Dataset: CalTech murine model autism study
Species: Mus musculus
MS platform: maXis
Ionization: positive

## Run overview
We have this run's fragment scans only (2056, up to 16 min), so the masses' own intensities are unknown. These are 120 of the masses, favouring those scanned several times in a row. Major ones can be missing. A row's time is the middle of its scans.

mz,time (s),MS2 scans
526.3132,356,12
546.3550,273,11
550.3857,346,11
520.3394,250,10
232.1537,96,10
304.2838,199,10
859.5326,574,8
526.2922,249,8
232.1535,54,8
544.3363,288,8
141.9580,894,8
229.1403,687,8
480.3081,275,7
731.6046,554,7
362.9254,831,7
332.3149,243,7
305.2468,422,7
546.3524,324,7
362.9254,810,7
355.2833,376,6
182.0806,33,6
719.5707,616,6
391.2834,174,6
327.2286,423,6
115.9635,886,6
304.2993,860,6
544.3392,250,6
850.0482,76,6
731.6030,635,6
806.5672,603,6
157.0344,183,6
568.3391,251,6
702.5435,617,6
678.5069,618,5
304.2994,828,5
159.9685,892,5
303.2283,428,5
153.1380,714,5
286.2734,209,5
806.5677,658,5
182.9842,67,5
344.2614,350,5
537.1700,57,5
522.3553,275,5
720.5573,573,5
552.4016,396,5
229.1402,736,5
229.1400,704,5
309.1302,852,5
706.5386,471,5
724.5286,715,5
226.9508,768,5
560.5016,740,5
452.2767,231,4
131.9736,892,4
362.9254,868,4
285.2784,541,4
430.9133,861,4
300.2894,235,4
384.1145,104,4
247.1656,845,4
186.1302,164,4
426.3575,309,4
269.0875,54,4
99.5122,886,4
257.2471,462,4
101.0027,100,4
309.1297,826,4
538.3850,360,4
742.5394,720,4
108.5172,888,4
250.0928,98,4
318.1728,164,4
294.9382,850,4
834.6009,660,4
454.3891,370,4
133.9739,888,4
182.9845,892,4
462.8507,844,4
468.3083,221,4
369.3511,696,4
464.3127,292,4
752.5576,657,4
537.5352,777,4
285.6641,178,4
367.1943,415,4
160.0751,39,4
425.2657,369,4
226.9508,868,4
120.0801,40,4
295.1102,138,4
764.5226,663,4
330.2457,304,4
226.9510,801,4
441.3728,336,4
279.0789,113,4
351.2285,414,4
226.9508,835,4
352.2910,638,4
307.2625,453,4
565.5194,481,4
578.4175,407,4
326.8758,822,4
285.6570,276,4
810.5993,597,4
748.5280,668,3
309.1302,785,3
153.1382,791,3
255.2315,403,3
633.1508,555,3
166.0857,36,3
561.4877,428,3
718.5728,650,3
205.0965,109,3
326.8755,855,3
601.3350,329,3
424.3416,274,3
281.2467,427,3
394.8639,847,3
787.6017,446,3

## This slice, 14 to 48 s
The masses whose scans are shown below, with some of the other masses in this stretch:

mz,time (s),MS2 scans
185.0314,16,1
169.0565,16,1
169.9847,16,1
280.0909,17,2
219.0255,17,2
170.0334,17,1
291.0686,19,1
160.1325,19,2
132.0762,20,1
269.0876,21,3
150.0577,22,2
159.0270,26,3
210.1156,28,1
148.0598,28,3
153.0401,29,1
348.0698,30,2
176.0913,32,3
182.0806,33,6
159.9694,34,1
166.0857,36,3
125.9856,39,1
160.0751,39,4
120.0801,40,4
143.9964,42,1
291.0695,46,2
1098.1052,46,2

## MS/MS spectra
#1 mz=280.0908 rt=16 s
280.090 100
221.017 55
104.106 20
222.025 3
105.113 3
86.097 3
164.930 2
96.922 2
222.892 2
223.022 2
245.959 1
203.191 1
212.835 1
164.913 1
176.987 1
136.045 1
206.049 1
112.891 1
[M+Na]+ of C8H20NO6P; best candidate, uncertain: Glycero-3-phosphocholine, C[N+](C)(C)CCOP(=O)([O-])OCC(O)CO. Likely class: Glycerophospholipids. This scan alone may not settle the call.
Peaks:
- 104.106: C5H14NO+ loss of C3H6NaO5P
- 221.017: C5H11NaO6P+ loss of C3H9N
- 280.090: precursor
Structure candidates for C8H20NO6P [M+Na]+, most likely first:
- Glycero-3-phosphocholine, C[N+](C)(C)CCOP(=O)([O-])OCC(O)CO (0.54)
- beta-glycerylphosphocholine, C[N+](C)(C)CCOP(=O)([O-])OC(CO)CO (0.12)
- other (0.34)

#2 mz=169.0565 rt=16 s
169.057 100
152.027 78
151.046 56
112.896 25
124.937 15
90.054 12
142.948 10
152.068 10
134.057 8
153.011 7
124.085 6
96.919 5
Neutral losses: H2O to 151.046. Fragments with one fitting formula: 90.054 C3H8NO2+. Formula: undetermined. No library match.

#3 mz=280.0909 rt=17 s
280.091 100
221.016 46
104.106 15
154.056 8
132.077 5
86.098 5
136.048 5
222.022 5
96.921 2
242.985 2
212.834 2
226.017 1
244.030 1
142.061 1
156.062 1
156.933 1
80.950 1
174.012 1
[M+Na]+ of C8H20NO6P; best candidate, uncertain: Glycero-3-phosphocholine, C[N+](C)(C)CCOP(=O)([O-])OCC(O)CO. Likely class: Glycerophospholipids.
Peaks:
- 104.106: C5H14NO+ loss of C3H6NaO5P
- 221.016: C5H11NaO6P+ loss of C3H9N
- 280.091: precursor
Structure candidates for C8H20NO6P [M+Na]+, most likely first:
- Glycero-3-phosphocholine, C[N+](C)(C)CCOP(=O)([O-])OCC(O)CO (0.58)
- beta-glycerylphosphocholine, C[N+](C)(C)CCOP(=O)([O-])OC(CO)CO (0.09)
- other (0.33)

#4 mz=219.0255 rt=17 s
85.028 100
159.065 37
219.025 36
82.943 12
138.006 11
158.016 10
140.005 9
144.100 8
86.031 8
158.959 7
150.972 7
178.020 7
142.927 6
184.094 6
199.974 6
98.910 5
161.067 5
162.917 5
Reads as inorganic or metal-containing ion. This scan alone may not settle the call.

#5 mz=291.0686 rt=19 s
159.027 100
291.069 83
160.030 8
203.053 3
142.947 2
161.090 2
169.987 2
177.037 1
[M+Na]+ of C10H12N4O5, probably Inosine, O=c1nc[nH]c2c1ncn2C1OC(CO)C(O)C1O. Likely class: Purine nucleosides.
Peaks:
- 159.027: C5H4N4NaO+ loss of C5H8O4
- 291.069: precursor
Structure candidates for C10H12N4O5 [M+Na]+, most likely first:
- Inosine, O=c1nc[nH]c2c1ncn2C1OC(CO)C(O)C1O (0.74)
- Allopurinol riboside, OCC1OC(n2ncc3c(O)ncnc32)C(O)C1O (0.04)
- other (0.22)

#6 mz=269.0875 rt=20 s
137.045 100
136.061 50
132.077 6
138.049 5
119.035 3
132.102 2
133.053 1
Elutes with scan 5, and the two masses fit one molecule, C10H12N4O5, as [M+Na]+ there and [M+H]+ here. [M+H]+ of C10H12N4O5: Inosine, O=c1nc[nH]c2c1ncn2C1OC(CO)C(O)C1O. Likely class: Purine nucleosides.
Peaks:
- 132.077: C4H10N3O2+ loss of C6H3NO3
- 137.045: C5H5N4O+ loss of C5H8O4
Structure candidates for C10H12N4O5 [M+H]+, most likely first:
- Inosine, O=c1nc[nH]c2c1ncn2C1OC(CO)C(O)C1O (0.91)
- other (0.09)

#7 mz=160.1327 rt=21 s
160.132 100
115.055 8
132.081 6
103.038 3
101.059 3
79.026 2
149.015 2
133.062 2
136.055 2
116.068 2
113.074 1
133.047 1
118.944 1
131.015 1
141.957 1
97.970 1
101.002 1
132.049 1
Best ion formula, uncertain: C8H18NO2+.

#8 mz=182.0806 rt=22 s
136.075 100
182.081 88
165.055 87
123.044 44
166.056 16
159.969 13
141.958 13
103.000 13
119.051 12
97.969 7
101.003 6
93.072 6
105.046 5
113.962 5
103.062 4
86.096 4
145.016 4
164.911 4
The ion is C9H12NO3+. This scan alone may not settle the call.

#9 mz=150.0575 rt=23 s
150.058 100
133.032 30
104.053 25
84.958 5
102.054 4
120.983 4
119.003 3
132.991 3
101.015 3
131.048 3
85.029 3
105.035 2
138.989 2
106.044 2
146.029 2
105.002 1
[M+H]+ of C5H11NO2S, probably Methionine, CSCCC(N)C(=O)O. Likely class: Carboxylic acids and derivatives.
Peaks:
- 85.029: C4H5O2+
- 102.054: C4H8NO2+ loss of CH4S
- 104.053: C4H10NS+ loss of CH2O2
- 105.035: C4H9OS+ loss of CH3NO
- 133.032: C5H9O2S+ loss of NH3
- 150.058: precursor
Structure candidates for C5H11NO2S [M+H]+, most likely first:
- Methionine, CSCCC(N)C(=O)O (0.87)
- other (0.13)

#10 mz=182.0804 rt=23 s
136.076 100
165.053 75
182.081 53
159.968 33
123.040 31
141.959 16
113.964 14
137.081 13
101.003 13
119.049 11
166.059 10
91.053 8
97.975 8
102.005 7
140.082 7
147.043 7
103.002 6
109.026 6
The ion is C9H12NO3+. This scan alone may not settle the call.

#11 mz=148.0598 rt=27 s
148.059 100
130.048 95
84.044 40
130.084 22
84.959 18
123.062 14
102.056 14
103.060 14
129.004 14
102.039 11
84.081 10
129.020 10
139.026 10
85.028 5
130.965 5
The ion is C5H10NO4+. This scan alone may not settle the call.

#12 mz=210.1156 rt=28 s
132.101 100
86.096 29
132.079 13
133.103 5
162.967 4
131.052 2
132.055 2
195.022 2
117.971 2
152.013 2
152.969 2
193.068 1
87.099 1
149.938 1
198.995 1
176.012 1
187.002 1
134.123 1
Candidate ion formulas, none certain: C8H20NO3S+, score 0.54. Top candidate: [M+H]+ of C8H19NO3S. Under C8H20NO3S+: fragment formulas: 132.101 C6H14NO2+, 86.096 C5H12N+. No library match.

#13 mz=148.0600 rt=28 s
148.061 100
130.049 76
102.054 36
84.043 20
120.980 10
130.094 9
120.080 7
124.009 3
[M+H]+ of C5H9NO4, probably glutamic acid, NC(CCC(=O)O)C(=O)O. Likely class: Carboxylic acids and derivatives.
Peaks:
- 84.043: C4H6NO+ loss of CH2O2 + H2O
- 102.054: C4H8NO2+ loss of CH2O2
- 130.049: C5H8NO3+ loss of H2O
- 148.061: precursor
Structure candidates for C5H9NO4 [M+H]+, most likely first:
- glutamic acid, NC(CCC(=O)O)C(=O)O (0.86)
- other (0.14)

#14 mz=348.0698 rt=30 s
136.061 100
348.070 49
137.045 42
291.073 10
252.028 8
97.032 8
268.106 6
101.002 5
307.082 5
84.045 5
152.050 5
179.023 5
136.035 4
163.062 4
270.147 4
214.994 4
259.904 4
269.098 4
[M+H]+ of C10H14N5O7P; probably adenosine 5'-monophosphate, Nc1ncnc2c1ncn2C1OC(COP(=O)(O)O)C(O)C1O or a near isomer.
Peaks:
- 84.045: C4H6NO+
- 136.061: C5H6N5+
- 137.045: C5H5N4O+
- 252.028: C8H7N5O3P+
- 348.070: precursor
Structure candidates for C10H14N5O7P [M+H]+, most likely first:
- adenosine 5'-monophosphate, Nc1ncnc2c1ncn2C1OC(COP(=O)(O)O)C(O)C1O (0.26)
- 2'-Adenylic acid, Nc1ncnc2c1ncn2C1OC(CO)C(O)C1OP(=O)(O)O (0.19)
- 3'-AMP, Nc1ncnc2c1ncn2C1OC(CO)C(OP(=O)(O)O)C1O (0.06)
- N=c1ncn(C2OC(COP(=O)(O)O)C(O)C2O)c2nc[nH]c12 (0.06)
- Alpha-adenosine monophosphate, Nc1ncnc2ncn(C3OC(COP(=O)(O)O)C(O)C3O)c12 (0.05)
- other (0.38)

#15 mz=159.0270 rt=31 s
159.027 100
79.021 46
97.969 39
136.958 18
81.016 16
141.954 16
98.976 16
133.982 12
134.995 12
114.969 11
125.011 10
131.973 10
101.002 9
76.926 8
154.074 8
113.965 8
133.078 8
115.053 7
Formula: undetermined. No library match.

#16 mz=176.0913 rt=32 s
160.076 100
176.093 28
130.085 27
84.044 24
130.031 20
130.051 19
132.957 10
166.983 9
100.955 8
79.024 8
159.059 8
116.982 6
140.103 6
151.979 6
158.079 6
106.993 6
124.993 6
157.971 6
C7H14NO4+; most likely C7H13NO4 as [M+H]+. No structure assigned.

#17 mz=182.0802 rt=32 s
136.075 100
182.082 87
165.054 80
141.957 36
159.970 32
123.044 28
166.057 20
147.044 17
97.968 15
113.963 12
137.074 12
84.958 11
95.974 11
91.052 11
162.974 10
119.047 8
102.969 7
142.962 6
[M+H]+ of C9H11NO3, probably Tyrosine, NC(Cc1ccc(O)cc1)C(=O)O. Likely class: Carboxylic acids and derivatives. This scan alone may not settle the call.
Peaks:
- 123.044: C7H7O2+ loss of C2H5NO
- 136.075: C8H10NO+ tyrosine immonium
- 147.044: C9H7O2+ loss of H2O + NH3
- 165.054: C9H9O3+ loss of NH3
- 182.082: precursor
Structure candidates for C9H11NO3 [M+H]+, most likely first:
- Tyrosine, NC(Cc1ccc(O)cc1)C(=O)O (0.87)
- other (0.13)

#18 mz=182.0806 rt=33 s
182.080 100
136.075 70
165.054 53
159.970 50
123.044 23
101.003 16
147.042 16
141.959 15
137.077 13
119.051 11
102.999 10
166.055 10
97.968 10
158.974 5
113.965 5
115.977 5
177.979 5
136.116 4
The ion is C9H12NO3+. This scan alone may not settle the call.

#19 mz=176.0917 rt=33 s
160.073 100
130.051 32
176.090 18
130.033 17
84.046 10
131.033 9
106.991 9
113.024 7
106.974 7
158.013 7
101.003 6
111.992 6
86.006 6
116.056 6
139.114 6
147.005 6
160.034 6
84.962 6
Best ion formula, uncertain: C7H14NO4+.
Peaks:
- 131.033: C5H7O4+ loss of C2H7N
- 176.090: precursor

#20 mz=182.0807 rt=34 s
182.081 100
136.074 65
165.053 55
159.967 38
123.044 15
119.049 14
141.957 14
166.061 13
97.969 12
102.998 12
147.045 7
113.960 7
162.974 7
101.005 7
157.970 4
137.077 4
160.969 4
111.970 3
[M+H]+ of C9H11NO3: Tyrosine, NC(Cc1ccc(O)cc1)C(=O)O.

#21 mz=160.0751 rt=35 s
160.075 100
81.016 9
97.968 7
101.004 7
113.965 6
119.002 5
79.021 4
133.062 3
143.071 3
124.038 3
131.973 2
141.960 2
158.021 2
Best ion formula, uncertain: C10H10NO+. This scan alone may not settle the call.

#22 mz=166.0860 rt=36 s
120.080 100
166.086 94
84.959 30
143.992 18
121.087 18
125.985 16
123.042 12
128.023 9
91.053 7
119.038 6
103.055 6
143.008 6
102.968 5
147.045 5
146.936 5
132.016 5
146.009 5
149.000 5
C9H12NO2+; most likely C9H11NO2 as [M+H]+. No structure assigned. This scan alone may not settle the call.
Peaks:
- 91.053: C7H7+ loss of C2H5NO2
- 120.080: C8H10N+ loss of CH2O2
- 166.086: precursor
Structure candidates for C9H11NO2 [M+H]+, most likely first:
- Phenylalanine, NC(Cc1ccccc1)C(=O)O (0.23)
- other (0.77)

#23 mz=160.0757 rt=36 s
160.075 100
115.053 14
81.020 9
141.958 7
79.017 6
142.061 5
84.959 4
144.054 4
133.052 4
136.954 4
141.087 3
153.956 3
[M+H]+ of C10H9NO; best candidate, uncertain: Drinidene, NC=C1Cc2ccccc2C1=O.
Peaks:
- 79.017: C5H3O+ loss of C5H7N
- 81.020: C4H3NO+•
- 115.053: C9H7+ loss of CH3NO
- 133.052: C8H7NO+•
- 160.075: precursor
Structure candidates for C10H9NO [M+H]+, most likely first:
- Drinidene, NC=C1Cc2ccccc2C1=O (0.53)
- 2-amino-4H-naphthalen-1-one, NC1=CCc2ccccc2C1=O (0.05)
- 5-aminonaphthalen-1-ol, Nc1cccc2c(O)cccc12 (0.04)
- other (0.38)

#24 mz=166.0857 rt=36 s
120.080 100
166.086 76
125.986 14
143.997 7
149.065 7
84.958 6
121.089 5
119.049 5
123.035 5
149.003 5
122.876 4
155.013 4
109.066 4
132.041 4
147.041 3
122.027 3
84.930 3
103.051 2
C9H12NO2+; most likely C9H11NO2 as [M+H]+. No structure assigned.
Peaks:
- 119.049: C8H7O+ loss of CH5NO
- 120.080: C8H10N+ loss of CH2O2
- 166.086: precursor
Structure candidates for C9H11NO2 [M+H]+, most likely first:
- Phenylalanine, NC(Cc1ccccc1)C(=O)O (0.26)
- other (0.74)

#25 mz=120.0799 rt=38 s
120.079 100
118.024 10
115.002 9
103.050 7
The ion is C8H10N+. This scan alone may not settle the call.

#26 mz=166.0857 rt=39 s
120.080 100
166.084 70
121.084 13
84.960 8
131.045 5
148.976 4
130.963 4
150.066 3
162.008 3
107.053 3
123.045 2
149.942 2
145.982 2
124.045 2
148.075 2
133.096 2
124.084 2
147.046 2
C9H12NO2+; most likely C9H11NO2 as [M+H]+. No structure assigned. This scan alone may not settle the call.
Peaks:
- 120.080: C8H10N+ loss of CH2O2
- 166.084: precursor
Structure candidates for C9H11NO2 [M+H]+, most likely first:
- Phenylalanine, NC(Cc1ccccc1)C(=O)O (0.23)
- other (0.77)

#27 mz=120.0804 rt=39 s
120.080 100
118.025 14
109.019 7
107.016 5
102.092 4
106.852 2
Best ion formula, uncertain: C8H10N+.

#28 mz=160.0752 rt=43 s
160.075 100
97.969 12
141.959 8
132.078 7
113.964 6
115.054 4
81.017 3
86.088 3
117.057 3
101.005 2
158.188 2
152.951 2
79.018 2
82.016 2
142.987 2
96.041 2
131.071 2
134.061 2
C10H10NO+; most likely C10H9NO as [M+H]+. No structure assigned.

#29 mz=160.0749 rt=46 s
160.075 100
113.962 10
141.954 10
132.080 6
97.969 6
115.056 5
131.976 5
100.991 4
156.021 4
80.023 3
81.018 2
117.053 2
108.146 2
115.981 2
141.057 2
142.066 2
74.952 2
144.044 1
Best ion formula, uncertain: C10H10NO+. This scan alone may not settle the call.

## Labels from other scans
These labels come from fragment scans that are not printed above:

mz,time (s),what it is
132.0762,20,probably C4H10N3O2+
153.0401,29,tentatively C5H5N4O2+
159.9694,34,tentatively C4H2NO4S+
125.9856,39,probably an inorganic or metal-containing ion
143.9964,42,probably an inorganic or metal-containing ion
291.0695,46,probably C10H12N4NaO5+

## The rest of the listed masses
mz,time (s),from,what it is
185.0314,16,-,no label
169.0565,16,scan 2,no label
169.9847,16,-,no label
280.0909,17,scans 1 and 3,"tentatively Glycero-3-phosphocholine, C8H20NO6P [M+Na]+"
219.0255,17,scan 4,probably an inorganic or metal-containing ion
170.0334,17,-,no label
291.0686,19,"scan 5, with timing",probably [M+Na]+ of the molecule that gives 269.0876 (Inosine)
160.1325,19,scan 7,tentatively C8H18NO2+
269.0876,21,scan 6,"Inosine, C10H12N4O5 [M+H]+"
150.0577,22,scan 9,"likely Methionine, C5H11NO2S [M+H]+"
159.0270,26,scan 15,no label
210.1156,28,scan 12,no label
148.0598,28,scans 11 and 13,"likely glutamic acid, C5H9NO4 [M+H]+"
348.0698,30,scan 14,"likely adenosine 5'-monophosphate or an isomer, C10H14N5O7P [M+H]+"
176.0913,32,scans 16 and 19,probably C7H13NO4 [M+H]+
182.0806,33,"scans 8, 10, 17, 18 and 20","likely Tyrosine, C9H11NO3 [M+H]+"
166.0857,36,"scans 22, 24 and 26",probably C9H11NO2 [M+H]+
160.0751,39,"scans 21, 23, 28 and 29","tentatively Drinidene, C10H9NO [M+H]+"
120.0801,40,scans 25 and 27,probably C8H10N+
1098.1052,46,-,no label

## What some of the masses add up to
- At 21 s, 2 masses probably come from one molecule, Inosine (C10H12N4O5): 269.0876 [M+H]+ and 291.0686 [M+Na]+.